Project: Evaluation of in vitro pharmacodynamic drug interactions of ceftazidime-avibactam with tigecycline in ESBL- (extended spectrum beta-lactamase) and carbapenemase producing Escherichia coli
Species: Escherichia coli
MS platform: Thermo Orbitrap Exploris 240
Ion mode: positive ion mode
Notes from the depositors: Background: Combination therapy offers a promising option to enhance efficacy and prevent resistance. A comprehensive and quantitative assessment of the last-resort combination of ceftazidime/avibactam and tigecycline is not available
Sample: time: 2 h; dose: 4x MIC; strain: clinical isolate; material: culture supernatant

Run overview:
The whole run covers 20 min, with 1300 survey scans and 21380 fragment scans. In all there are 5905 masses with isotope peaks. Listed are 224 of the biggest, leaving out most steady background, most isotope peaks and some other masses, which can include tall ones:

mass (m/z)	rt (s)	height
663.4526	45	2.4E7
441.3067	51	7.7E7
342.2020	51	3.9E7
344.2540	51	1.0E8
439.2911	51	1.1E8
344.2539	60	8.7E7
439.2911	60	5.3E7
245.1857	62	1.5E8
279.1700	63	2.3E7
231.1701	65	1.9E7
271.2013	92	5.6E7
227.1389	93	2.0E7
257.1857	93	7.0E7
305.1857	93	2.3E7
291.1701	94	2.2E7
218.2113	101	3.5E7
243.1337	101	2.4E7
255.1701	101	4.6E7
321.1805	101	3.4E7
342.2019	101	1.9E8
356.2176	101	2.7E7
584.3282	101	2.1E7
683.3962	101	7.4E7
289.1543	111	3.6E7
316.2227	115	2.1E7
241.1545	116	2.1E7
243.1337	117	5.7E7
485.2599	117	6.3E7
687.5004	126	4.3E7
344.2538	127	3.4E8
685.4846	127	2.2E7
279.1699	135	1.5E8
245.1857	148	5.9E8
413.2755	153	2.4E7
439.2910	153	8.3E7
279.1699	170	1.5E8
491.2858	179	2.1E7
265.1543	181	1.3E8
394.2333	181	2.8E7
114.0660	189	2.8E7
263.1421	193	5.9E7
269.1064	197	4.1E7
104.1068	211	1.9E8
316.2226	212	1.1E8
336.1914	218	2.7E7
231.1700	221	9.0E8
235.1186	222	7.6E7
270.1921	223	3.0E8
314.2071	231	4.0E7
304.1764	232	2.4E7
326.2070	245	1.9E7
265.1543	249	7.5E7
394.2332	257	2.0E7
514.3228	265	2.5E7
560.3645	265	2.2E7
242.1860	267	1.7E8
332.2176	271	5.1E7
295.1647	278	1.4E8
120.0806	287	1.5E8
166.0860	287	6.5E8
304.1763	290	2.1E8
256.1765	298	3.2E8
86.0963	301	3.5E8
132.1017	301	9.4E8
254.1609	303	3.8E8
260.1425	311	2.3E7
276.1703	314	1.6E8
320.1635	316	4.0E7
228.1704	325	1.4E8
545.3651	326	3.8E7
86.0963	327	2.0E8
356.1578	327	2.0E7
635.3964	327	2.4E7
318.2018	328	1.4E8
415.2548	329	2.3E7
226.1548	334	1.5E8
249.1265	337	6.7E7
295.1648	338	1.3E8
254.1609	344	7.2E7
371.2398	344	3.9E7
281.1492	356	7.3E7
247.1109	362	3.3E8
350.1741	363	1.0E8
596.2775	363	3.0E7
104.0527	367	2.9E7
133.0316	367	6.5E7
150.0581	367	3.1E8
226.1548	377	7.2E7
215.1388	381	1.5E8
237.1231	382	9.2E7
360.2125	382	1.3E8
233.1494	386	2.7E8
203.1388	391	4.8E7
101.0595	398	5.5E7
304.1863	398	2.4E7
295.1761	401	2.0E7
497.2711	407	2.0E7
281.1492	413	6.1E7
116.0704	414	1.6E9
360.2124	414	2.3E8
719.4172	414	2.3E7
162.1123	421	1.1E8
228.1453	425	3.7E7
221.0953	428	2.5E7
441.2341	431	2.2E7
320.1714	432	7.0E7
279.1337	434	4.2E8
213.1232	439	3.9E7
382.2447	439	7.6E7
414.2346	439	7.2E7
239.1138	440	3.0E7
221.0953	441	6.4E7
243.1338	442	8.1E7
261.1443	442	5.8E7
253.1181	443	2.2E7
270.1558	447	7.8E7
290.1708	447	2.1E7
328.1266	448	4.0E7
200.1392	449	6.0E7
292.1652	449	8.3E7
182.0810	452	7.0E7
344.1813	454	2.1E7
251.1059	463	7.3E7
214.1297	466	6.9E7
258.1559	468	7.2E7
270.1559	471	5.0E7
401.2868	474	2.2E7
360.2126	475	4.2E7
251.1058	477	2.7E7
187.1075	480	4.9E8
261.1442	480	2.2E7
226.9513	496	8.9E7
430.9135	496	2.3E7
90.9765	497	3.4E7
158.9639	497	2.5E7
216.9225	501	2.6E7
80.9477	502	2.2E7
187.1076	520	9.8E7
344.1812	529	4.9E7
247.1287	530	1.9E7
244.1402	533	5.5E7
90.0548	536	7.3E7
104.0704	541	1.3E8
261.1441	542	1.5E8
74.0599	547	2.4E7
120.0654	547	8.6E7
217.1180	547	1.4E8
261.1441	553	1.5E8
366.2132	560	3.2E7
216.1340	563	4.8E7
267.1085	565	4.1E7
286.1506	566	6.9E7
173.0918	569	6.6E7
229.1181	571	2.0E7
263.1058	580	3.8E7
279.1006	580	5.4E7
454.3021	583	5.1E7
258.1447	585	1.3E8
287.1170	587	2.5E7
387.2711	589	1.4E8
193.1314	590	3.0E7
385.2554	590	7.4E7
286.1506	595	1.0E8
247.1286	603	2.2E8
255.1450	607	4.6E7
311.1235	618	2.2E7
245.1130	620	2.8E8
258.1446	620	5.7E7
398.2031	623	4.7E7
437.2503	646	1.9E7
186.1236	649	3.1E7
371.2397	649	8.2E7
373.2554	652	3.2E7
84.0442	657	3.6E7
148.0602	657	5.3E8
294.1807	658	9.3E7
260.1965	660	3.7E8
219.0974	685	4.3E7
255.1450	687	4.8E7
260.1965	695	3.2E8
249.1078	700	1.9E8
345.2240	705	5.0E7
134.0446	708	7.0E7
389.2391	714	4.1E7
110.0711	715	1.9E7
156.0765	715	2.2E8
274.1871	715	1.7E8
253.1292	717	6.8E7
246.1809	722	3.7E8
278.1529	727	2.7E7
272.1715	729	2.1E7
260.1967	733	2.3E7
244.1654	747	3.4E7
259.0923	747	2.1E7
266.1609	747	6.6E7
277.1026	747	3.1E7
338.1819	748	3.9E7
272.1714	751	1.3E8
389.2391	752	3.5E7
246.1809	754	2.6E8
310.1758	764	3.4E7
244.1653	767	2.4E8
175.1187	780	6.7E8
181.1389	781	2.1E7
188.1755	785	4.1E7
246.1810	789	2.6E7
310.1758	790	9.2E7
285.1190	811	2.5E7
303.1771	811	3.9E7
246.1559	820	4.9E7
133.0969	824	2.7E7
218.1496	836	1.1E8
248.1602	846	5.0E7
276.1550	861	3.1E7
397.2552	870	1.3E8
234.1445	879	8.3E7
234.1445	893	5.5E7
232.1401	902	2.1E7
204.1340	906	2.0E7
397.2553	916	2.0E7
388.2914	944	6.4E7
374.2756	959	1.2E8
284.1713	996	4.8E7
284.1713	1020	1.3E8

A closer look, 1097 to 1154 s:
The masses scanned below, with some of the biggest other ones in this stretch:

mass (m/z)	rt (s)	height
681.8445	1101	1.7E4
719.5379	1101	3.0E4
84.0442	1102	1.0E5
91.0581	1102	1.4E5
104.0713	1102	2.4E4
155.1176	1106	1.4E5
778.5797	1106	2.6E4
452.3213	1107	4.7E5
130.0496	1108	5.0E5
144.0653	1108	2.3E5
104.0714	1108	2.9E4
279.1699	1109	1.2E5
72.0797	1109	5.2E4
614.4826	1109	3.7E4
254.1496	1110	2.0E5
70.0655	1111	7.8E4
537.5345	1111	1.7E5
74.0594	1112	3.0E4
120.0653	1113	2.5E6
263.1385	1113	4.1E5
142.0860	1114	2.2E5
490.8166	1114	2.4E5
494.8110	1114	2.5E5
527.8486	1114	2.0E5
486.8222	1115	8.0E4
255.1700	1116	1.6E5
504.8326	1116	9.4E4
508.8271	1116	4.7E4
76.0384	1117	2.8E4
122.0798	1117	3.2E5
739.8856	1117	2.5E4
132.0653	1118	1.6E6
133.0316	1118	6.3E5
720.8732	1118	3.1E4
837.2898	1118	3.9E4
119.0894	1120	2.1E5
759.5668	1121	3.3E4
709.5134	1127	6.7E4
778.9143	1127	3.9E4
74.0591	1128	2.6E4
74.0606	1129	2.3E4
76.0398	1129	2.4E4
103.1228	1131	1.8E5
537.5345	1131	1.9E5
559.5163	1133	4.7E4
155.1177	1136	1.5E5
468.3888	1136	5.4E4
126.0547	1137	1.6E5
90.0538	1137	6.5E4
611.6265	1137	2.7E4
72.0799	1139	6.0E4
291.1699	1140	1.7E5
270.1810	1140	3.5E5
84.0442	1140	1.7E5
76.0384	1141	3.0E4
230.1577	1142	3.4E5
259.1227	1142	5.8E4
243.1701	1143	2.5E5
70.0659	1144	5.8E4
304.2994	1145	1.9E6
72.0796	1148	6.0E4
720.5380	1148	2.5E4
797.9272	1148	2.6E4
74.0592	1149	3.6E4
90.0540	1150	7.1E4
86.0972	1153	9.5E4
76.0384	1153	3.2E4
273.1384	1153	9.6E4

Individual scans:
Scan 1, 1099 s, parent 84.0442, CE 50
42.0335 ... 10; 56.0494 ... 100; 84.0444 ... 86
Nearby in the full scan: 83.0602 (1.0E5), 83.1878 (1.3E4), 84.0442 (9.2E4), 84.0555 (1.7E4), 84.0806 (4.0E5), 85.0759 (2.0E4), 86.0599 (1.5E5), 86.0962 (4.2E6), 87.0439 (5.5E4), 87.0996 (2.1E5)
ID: The ion is C4H6NO+. Possibly formed in the source. Confidence 1.00.
Peaks: 84.0444 = C4H6NO+ (precursor) | 56.0494 = C3H6N+ (CO lost) | 42.0335 = C2H4N+ (C2H2O lost)

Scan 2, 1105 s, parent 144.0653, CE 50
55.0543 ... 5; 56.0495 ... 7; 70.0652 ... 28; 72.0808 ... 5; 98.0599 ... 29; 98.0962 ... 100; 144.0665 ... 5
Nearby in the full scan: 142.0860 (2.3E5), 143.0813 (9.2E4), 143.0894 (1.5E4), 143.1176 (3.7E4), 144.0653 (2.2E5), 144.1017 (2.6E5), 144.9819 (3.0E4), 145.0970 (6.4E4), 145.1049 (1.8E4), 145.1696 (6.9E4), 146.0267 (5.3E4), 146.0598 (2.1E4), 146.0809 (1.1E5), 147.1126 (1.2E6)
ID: Likely formula C6H9NO3 ([M+H]+, ion C6H10NO3+). Some main peaks are unassigned, so the spectrum may be mixed. The spectrum may be mixed.

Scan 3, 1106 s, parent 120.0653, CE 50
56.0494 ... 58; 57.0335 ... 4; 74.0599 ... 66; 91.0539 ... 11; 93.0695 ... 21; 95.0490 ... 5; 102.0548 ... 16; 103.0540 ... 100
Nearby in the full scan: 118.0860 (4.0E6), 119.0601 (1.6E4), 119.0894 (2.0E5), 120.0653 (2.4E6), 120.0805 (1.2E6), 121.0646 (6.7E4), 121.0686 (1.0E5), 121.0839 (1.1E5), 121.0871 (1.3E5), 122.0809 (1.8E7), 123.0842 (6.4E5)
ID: The ion is C4H10NO3+. Confidence 1.00.
Peaks: 102.0548 = C4H8NO2+ (H2O lost) | 74.0599 = C3H8NO+ (CH2O2 lost) | 57.0335 = C3H5O+ (CH5NO2 lost) | 56.0494 = C3H6N+ (CH2O2 + H2O lost)

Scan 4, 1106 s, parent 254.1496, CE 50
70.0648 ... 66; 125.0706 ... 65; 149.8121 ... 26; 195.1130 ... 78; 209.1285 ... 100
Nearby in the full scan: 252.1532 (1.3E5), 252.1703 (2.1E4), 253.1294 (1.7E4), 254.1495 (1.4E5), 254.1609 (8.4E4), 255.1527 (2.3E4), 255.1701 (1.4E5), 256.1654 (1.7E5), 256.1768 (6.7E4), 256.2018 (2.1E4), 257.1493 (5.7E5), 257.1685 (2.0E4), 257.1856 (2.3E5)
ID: Ion formula probably C12H20N3O3+. Confidence 0.70.
Peaks: 209.1285 = C11H17N2O2+ (CH3NO lost) | 195.1130 = C10H15N2O2+ (C2H5NO lost) | 125.0706 = C6H9N2O+ | 70.0648 = C4H8N+

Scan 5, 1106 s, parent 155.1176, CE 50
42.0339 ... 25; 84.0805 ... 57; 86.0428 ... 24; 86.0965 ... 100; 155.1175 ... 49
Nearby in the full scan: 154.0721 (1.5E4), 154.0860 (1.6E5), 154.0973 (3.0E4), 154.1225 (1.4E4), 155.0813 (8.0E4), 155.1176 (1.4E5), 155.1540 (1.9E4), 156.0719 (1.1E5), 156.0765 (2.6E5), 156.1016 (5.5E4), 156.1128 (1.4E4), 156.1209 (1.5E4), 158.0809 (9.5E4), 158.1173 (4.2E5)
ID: Likely formula C8H14N2O ([M+H]+, ion C8H15N2O+). Confidence 0.72.
Peaks: 155.1175 = C8H15N2O+ (precursor) | 86.0965 = C5H12N+ (C3H3NO lost) | 84.0805 = C5H10N+ (C3H5NO lost) | 42.0339 = C2H4N+

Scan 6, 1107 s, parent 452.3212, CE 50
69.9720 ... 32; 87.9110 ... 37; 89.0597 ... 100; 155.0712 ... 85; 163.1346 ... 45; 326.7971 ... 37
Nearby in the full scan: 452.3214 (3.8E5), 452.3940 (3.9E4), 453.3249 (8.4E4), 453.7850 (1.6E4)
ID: Ion formula probably C22H46NO8+. A better scan would help confirm this.

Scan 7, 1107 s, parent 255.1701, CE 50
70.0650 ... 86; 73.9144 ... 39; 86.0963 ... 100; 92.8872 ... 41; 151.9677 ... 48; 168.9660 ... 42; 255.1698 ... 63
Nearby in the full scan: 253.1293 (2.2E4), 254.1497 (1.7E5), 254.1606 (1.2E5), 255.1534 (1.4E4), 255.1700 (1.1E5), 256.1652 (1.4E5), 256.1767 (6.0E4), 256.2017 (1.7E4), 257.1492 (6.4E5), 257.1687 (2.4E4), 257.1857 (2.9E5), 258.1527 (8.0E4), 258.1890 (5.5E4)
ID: Ion formula probably C13H23N2O3+. Confidence 0.74.
Peaks: 255.1698 = C13H23N2O3+ (precursor) | 86.0963 = C5H12N+ | 70.0650 = C4H8N+

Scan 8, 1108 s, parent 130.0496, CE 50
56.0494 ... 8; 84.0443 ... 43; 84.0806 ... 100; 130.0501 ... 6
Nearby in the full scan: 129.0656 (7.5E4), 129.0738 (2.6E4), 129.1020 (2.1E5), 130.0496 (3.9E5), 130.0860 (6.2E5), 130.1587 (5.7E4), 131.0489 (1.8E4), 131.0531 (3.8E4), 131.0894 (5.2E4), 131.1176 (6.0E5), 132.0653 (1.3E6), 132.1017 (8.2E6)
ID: The ion is C5H8NO3+. Some main peaks are unassigned, so the spectrum may be mixed. The spectrum may be mixed.

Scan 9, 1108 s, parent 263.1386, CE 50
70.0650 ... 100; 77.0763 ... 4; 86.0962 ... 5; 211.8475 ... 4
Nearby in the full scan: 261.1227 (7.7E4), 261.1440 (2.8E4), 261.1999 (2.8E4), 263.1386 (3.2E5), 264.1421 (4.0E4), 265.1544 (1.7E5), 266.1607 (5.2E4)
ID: Tentatively Prolylyphenylalanine, O=C(O)C(Cc1ccccc1)NC(=O)C1CCCN1 or a related isomer (C14H18N2O3, [M+H]+). Confidence 0.63. Likely class: Carboxylic acids and derivatives. A better scan would help confirm this.
Peaks: 86.0962 = C5H12N+ | 70.0650 = C4H8N+

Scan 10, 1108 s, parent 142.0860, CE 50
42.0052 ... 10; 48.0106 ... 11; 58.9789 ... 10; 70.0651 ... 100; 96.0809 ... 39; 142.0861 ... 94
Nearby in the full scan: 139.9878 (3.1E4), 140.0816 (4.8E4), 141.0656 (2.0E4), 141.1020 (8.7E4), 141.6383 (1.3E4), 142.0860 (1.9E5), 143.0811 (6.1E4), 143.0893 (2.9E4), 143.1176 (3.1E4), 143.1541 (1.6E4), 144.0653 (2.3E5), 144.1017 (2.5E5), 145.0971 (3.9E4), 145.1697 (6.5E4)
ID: Likely formula C7H11NO2 ([M+H]+, ion C7H12NO2+). Confidence 0.72.
Peaks: 142.0861 = C7H12NO2+ (precursor) | 96.0809 = C6H10N+ (CH2O2 lost) | 70.0651 = C4H8N+ (C3H4O2 lost)

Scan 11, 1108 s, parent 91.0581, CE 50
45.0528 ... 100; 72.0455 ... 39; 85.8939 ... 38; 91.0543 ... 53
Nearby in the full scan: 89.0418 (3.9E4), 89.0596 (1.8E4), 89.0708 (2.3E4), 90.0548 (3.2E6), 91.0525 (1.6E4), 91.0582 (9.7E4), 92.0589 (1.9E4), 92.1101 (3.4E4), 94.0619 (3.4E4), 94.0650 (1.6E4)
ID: The ion is C3H8NO2+. What was isolated is the M+1 isotope of that ion.

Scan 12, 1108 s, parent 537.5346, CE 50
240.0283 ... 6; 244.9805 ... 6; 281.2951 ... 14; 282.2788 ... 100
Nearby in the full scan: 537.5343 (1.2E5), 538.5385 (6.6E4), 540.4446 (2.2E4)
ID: Tentatively N-[2-(hexadecanoylamino)ethyl]hexadecanamide, CCCCCCCCCCCCCCCC(=O)NCCNC(=O)CCCCCCCCCCCCCCC or a related isomer (C34H68N2O2, [M+H]+). Confidence 0.53.
Peaks: 282.2788 = C18H36NO+ | 281.2951 = C18H37N2+

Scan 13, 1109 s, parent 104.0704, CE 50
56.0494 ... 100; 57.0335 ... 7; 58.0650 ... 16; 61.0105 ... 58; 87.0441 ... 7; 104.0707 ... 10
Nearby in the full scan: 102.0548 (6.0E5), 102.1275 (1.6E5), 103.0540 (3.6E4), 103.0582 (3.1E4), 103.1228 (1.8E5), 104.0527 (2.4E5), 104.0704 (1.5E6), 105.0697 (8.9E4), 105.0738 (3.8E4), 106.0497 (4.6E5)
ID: Likely formula C4H9NO2 ([M+H]+, ion C4H10NO2+). Confidence 0.86.
Peaks: 104.0707 = C4H10NO2+ (precursor) | 87.0441 = C4H7O2+ (NH3 lost) | 58.0650 = C3H8N+ (CH2O2 lost) | 57.0335 = C3H5O+ (CH5NO lost) | 56.0494 = C3H6N+ (CH4O2 lost)
Ranked candidates for C4H9NO2 [M+H]+: (3-aminooxetan-3-yl)methanol, NC1(CO)COC1 11% | not listed 89%

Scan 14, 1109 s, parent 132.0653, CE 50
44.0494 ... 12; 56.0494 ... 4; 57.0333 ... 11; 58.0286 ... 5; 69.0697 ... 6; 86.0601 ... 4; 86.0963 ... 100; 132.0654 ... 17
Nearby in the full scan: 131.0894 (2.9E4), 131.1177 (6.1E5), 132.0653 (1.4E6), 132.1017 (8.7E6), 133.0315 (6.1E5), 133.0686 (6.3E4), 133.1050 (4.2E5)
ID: The ion is C5H10NO3+. Some main peaks are unassigned, so the spectrum may be mixed. The spectrum may be mixed.

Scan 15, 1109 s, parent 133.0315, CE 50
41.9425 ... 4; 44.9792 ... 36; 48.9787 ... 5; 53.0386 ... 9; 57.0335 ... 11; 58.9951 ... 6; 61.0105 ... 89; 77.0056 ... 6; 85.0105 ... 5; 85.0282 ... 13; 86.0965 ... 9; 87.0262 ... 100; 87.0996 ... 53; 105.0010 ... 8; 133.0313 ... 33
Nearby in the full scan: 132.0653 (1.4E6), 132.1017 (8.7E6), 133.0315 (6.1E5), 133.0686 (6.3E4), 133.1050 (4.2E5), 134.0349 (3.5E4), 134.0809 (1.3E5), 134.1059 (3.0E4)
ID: Likely formula C5H8O2S ([M+H]+, ion C5H9O2S+). Confidence 0.73.
Peaks: 133.0313 = C5H9O2S+ (precursor) | 105.0010 = C3H5O2S+ (C2H4 lost) | 87.0262 = C4H7S+ (CH2O2 lost) | 85.0282 = C4H5O2+ (CH4S lost) | 85.0105 = C4H5S+ (CH4O2 lost) | 77.0056 = C2H5OS+ (C3H4O lost) | 61.0105 = C2H5S+ (C3H4O2 lost) | 58.9951 = C2H3S+ (C3H6O2 lost) | 57.0335 = C3H5O+ (C2H4OS lost) | 53.0386 = C4H5+ (CH4O2S lost) | 44.9792 = CHS+ (C4H8O2 lost)
Ranked candidates for C5H8O2S [M+H]+: 3-methylsulfanyloxolan-2-one, CSC1CCOC1=O 19% | not listed 81%

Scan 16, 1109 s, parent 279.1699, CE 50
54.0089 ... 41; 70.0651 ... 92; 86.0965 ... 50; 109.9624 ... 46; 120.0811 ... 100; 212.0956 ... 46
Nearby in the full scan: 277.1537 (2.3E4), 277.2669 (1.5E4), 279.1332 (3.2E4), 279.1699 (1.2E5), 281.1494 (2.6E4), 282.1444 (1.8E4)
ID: Likely formula C15H22N2O3 ([M+H]+, ion C15H23N2O3+). Confidence 0.92.
Peaks: 120.0811 = C8H10N+ | 86.0965 = C5H12N+ | 70.0651 = C4H8N+

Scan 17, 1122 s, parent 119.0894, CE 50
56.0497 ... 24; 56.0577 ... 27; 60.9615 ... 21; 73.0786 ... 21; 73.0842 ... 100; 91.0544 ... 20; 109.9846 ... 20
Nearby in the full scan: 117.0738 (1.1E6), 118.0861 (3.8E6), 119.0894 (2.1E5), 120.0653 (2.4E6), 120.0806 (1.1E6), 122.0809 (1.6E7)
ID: Losses from the precursor: CH2O2 to 73.0842.

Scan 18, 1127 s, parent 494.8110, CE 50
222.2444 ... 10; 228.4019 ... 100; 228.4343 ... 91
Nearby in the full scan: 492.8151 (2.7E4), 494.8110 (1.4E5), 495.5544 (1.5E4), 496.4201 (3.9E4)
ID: Likely inorganic or metal-containing ion. A better scan would help confirm this. Confidence 0.78.

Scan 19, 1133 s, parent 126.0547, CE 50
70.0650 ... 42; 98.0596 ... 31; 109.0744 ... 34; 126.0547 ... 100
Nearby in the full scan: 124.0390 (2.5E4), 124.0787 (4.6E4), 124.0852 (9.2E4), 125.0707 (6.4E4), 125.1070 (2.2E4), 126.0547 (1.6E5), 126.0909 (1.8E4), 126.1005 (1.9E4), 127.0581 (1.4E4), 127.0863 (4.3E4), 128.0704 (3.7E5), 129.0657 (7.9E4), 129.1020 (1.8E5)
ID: The ion is C6H8NO2+. Confidence 0.99.
Peaks: 126.0547 = C6H8NO2+ (precursor) | 98.0596 = C5H8NO+ (CO lost) | 70.0650 = C4H8N+ (C2O2 lost)

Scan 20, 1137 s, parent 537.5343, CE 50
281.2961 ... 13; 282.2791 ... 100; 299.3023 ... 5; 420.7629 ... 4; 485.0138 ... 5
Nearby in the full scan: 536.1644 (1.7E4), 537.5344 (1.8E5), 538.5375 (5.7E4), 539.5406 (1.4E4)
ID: Likely formula C34H68N2O2 ([M+H]+, ion C34H69N2O2+). Confidence 0.97. Likely class: Fatty Acyls.
Peaks: 282.2791 = C18H36NO+
Ranked candidates for C34H68N2O2 [M+H]+: N-[2-(hexadecanoylamino)ethyl]hexadecanamide, CCCCCCCCCCCCCCCC(=O)NCCNC(=O)CCCCCCCCCCCCCCC 55% | 2-hexyl-N-[2-(2-hexyldecanoylamino)ethyl]decanamide, CCCCCCCCC(CCCCCC)C(=O)NCCNC(=O)C(CCCCCC)CCCCCCCC 4% | not listed 41%

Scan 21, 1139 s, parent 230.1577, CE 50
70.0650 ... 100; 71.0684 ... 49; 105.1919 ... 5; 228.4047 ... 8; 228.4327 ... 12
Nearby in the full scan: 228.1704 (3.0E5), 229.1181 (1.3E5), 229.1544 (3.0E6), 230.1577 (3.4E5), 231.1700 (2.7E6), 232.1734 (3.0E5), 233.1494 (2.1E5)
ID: The ion is C11H21N2O3+. What was isolated is the M+1 isotope of that ion. Confidence 0.97.

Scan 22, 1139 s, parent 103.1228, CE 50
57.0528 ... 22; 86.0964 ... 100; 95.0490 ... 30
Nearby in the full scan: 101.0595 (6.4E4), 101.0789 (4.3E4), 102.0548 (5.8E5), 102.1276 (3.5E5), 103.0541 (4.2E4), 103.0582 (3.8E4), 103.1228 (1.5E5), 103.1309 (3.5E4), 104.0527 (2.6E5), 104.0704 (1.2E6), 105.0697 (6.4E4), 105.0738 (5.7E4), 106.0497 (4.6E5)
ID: Likely Cadaverine, NCCCCCN (C5H14N2, [M+H]+). Confidence 0.81.
Peaks: 86.0964 = C5H12N+ (NH3 lost)
Ranked candidates for C5H14N2 [M+H]+: Cadaverine, NCCCCCN 81% | not listed 19%

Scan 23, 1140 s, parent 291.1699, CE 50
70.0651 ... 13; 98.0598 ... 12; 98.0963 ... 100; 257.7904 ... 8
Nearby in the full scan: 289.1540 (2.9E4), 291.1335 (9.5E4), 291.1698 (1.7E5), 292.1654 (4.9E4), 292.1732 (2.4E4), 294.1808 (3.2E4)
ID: Tentatively ethyl piperidinoacetylaminobenzoate, CCOC(=O)c1ccc(NC(=O)CN2CCCCC2)cc1 or a related isomer (C16H22N2O3, [M+H]+). Confidence 0.52. Likely class: Benzene and substituted derivatives.
Peaks: 98.0963 = C6H12N+ | 98.0598 = C5H8NO+ | 70.0651 = C4H8N+
Ranked candidates for C16H22N2O3 [M+H]+: ethyl piperidinoacetylaminobenzoate, CCOC(=O)c1ccc(NC(=O)CN2CCCCC2)cc1 42% | CN1CCCCC1C(=O)NC(Cc1ccccc1)C(=O)O 5% | not listed 53%

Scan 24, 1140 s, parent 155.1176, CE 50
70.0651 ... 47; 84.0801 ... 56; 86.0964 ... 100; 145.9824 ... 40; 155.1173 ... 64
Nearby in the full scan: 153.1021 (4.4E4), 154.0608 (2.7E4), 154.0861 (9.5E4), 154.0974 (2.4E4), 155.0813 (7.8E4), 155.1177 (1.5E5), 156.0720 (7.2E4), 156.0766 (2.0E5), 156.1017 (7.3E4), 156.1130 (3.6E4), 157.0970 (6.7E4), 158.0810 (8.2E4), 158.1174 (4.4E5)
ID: Likely formula C8H14N2O ([M+H]+, ion C8H15N2O+). Confidence 0.80.
Peaks: 155.1173 = C8H15N2O+ (precursor) | 86.0964 = C5H12N+ (C3H3NO lost) | 84.0801 = C5H10N+ (C3H5NO lost) | 70.0651 = C4H8N+ (C4H7NO lost)
Ranked candidates for C8H14N2O [M+H]+: 2-ethyl-3,5-dimethyl-2,3-dihydro-1H-pyrazin-6-one, CCC1NC(=O)C(C)=NC1C 10% | 2,4-dimethyl-4-propan-2-yl-1H-imidazol-5-one, CC1=NC(C)(C(C)C)C(=O)N1 3% | not listed 87%

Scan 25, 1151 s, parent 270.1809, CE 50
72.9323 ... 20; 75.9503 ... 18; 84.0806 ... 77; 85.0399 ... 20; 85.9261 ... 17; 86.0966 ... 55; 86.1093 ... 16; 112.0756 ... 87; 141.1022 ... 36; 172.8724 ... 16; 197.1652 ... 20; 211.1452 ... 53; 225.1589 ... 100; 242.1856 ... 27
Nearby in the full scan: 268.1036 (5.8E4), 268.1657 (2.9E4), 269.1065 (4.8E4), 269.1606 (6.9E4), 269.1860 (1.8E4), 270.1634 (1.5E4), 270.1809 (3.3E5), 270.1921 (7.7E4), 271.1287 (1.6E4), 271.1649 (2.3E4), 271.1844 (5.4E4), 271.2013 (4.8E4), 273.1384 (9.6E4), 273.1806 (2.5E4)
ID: The ion is C13H24N3O3+. Confidence 0.94.
Peaks: 242.1856 = C12H24N3O2+ (CO lost) | 225.1589 = C12H21N2O2+ (CH3NO lost) | 197.1652 = C11H21N2O+ (C2H3NO2 lost) | 141.1022 = C7H13N2O+ | 112.0756 = C6H10NO+ | 86.0966 = C5H12N+ | 85.0399 = C3H5N2O+ | 84.0806 = C5H10N+

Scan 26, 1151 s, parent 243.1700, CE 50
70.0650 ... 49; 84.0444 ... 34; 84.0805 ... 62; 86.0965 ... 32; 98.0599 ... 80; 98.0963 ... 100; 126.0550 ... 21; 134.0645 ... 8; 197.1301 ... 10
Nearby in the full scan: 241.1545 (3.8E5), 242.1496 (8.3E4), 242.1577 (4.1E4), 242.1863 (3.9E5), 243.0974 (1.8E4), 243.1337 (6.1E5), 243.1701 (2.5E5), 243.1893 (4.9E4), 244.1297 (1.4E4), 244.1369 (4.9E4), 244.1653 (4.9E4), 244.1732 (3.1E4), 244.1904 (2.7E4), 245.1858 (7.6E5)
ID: The ion is C12H23N2O3+. Confidence 0.96.
Peaks: 126.0550 = C6H8NO2+ | 98.0963 = C6H12N+ | 98.0599 = C5H8NO+ | 86.0965 = C5H12N+ | 84.0805 = C5H10N+ | 84.0444 = C4H6NO+ | 70.0650 = C4H8N+

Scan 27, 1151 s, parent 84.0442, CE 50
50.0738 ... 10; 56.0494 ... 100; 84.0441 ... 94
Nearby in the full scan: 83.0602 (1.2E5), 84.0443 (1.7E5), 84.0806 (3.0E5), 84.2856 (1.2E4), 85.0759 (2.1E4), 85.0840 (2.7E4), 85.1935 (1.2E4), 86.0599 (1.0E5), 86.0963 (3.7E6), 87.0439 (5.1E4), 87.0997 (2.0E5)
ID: The ion is C4H6NO+. Possibly formed in the source. Confidence 0.98.
Peaks: 84.0441 = C4H6NO+ (precursor) | 56.0494 = C3H6N+ (CO lost)

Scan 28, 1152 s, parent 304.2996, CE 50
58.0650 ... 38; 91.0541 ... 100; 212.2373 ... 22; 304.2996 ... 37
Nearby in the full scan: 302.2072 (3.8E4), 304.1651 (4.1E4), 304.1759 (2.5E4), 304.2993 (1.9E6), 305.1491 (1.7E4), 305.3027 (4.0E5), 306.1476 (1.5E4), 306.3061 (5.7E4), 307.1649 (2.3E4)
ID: [M]+ of C21H38N: Benzododecinium, CCCCCCCCCCCC[N+](C)(C)Cc1ccccc1, or an isomer much like it. Confidence 0.97.
Peaks: 304.2996 = C21H38N+ (precursor) | 212.2373 = C14H30N+ (C7H8 lost) | 91.0541 = C7H7+ | 58.0650 = C3H8N+

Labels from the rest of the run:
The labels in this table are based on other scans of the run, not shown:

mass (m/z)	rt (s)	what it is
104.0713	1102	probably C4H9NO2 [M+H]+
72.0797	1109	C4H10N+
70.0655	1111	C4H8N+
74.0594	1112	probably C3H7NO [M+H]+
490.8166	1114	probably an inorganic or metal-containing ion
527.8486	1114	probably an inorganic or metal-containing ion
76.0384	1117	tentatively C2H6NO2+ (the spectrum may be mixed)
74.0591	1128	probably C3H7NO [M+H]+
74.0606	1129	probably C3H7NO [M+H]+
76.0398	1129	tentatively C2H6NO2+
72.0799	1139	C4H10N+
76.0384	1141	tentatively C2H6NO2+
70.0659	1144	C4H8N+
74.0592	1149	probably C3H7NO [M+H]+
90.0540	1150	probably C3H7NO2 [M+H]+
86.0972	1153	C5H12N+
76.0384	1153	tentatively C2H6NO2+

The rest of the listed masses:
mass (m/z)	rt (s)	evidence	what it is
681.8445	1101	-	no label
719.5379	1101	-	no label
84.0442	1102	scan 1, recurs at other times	C4H6NO+ (perhaps background, or a peak's tail)
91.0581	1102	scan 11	perhaps an isotope peak of C3H8NO2+
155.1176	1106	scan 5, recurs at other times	probably C8H14N2O [M+H]+ (perhaps background, or a peak's tail)
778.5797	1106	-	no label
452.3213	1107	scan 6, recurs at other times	tentatively C22H46NO8+ (perhaps background, or a peak's tail)
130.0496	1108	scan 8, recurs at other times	probably C5H8NO3+ (the spectrum may be mixed) (perhaps background, or a peak's tail)
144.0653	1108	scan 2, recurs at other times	probably C6H9NO3 [M+H]+ (the spectrum may be mixed) (perhaps background, or a peak's tail)
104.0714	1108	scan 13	probably C4H9NO2 [M+H]+
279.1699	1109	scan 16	probably C15H22N2O3 [M+H]+
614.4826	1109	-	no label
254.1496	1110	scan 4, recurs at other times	tentatively C12H20N3O3+ (perhaps background, or a peak's tail)
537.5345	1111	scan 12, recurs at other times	tentatively N-[2-(hexadecanoylamino)ethyl]hexadecanamide or an isomer, C34H68N2O2 [M+H]+, usually a lab contaminant (perhaps background, or a peak's tail)
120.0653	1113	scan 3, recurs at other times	C4H10NO3+ (perhaps background, or a peak's tail)
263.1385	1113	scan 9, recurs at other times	tentatively Prolylyphenylalanine or an isomer, C14H18N2O3 [M+H]+ (perhaps background, or a peak's tail)
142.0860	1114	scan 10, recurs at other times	probably C7H11NO2 [M+H]+ (perhaps background, or a peak's tail)
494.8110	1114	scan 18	probably an inorganic or metal-containing ion
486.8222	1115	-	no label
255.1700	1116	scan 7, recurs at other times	tentatively C13H23N2O3+ (perhaps background, or a peak's tail)
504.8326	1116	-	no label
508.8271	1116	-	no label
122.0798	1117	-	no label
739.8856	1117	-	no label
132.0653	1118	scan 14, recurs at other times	probably C5H10NO3+ (the spectrum may be mixed) (perhaps background, or a peak's tail)
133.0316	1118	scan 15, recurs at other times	probably C5H8O2S [M+H]+ (perhaps background, or a peak's tail)
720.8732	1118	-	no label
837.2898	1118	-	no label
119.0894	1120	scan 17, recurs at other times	no label (perhaps background, or a peak's tail)
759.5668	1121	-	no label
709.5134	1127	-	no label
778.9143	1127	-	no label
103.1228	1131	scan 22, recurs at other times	likely Cadaverine, C5H14N2 [M+H]+ (perhaps background, or a peak's tail)
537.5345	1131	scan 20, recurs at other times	probably C34H68N2O2 [M+H]+ (perhaps background, or a peak's tail)
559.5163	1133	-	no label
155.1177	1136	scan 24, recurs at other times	probably C8H14N2O [M+H]+ (perhaps background, or a peak's tail)
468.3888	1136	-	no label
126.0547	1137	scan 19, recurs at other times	C6H8NO2+ (perhaps background, or a peak's tail)
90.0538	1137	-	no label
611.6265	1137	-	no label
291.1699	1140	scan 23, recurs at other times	tentatively ethyl piperidinoacetylaminobenzoate or an isomer, C16H22N2O3 [M+H]+ (perhaps background, or a peak's tail)
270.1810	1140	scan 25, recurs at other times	C13H24N3O3+ (perhaps background, or a peak's tail)
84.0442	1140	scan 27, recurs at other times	C4H6NO+ (perhaps background, or a peak's tail)
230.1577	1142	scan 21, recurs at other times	perhaps an isotope peak of C11H21N2O3+ (perhaps background, or a peak's tail)
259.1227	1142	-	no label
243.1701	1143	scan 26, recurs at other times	C12H23N2O3+ (perhaps background, or a peak's tail)
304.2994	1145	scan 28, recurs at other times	Benzododecinium or an isomer, C21H38N [M]+, usually a lab contaminant (perhaps background, or a peak's tail)
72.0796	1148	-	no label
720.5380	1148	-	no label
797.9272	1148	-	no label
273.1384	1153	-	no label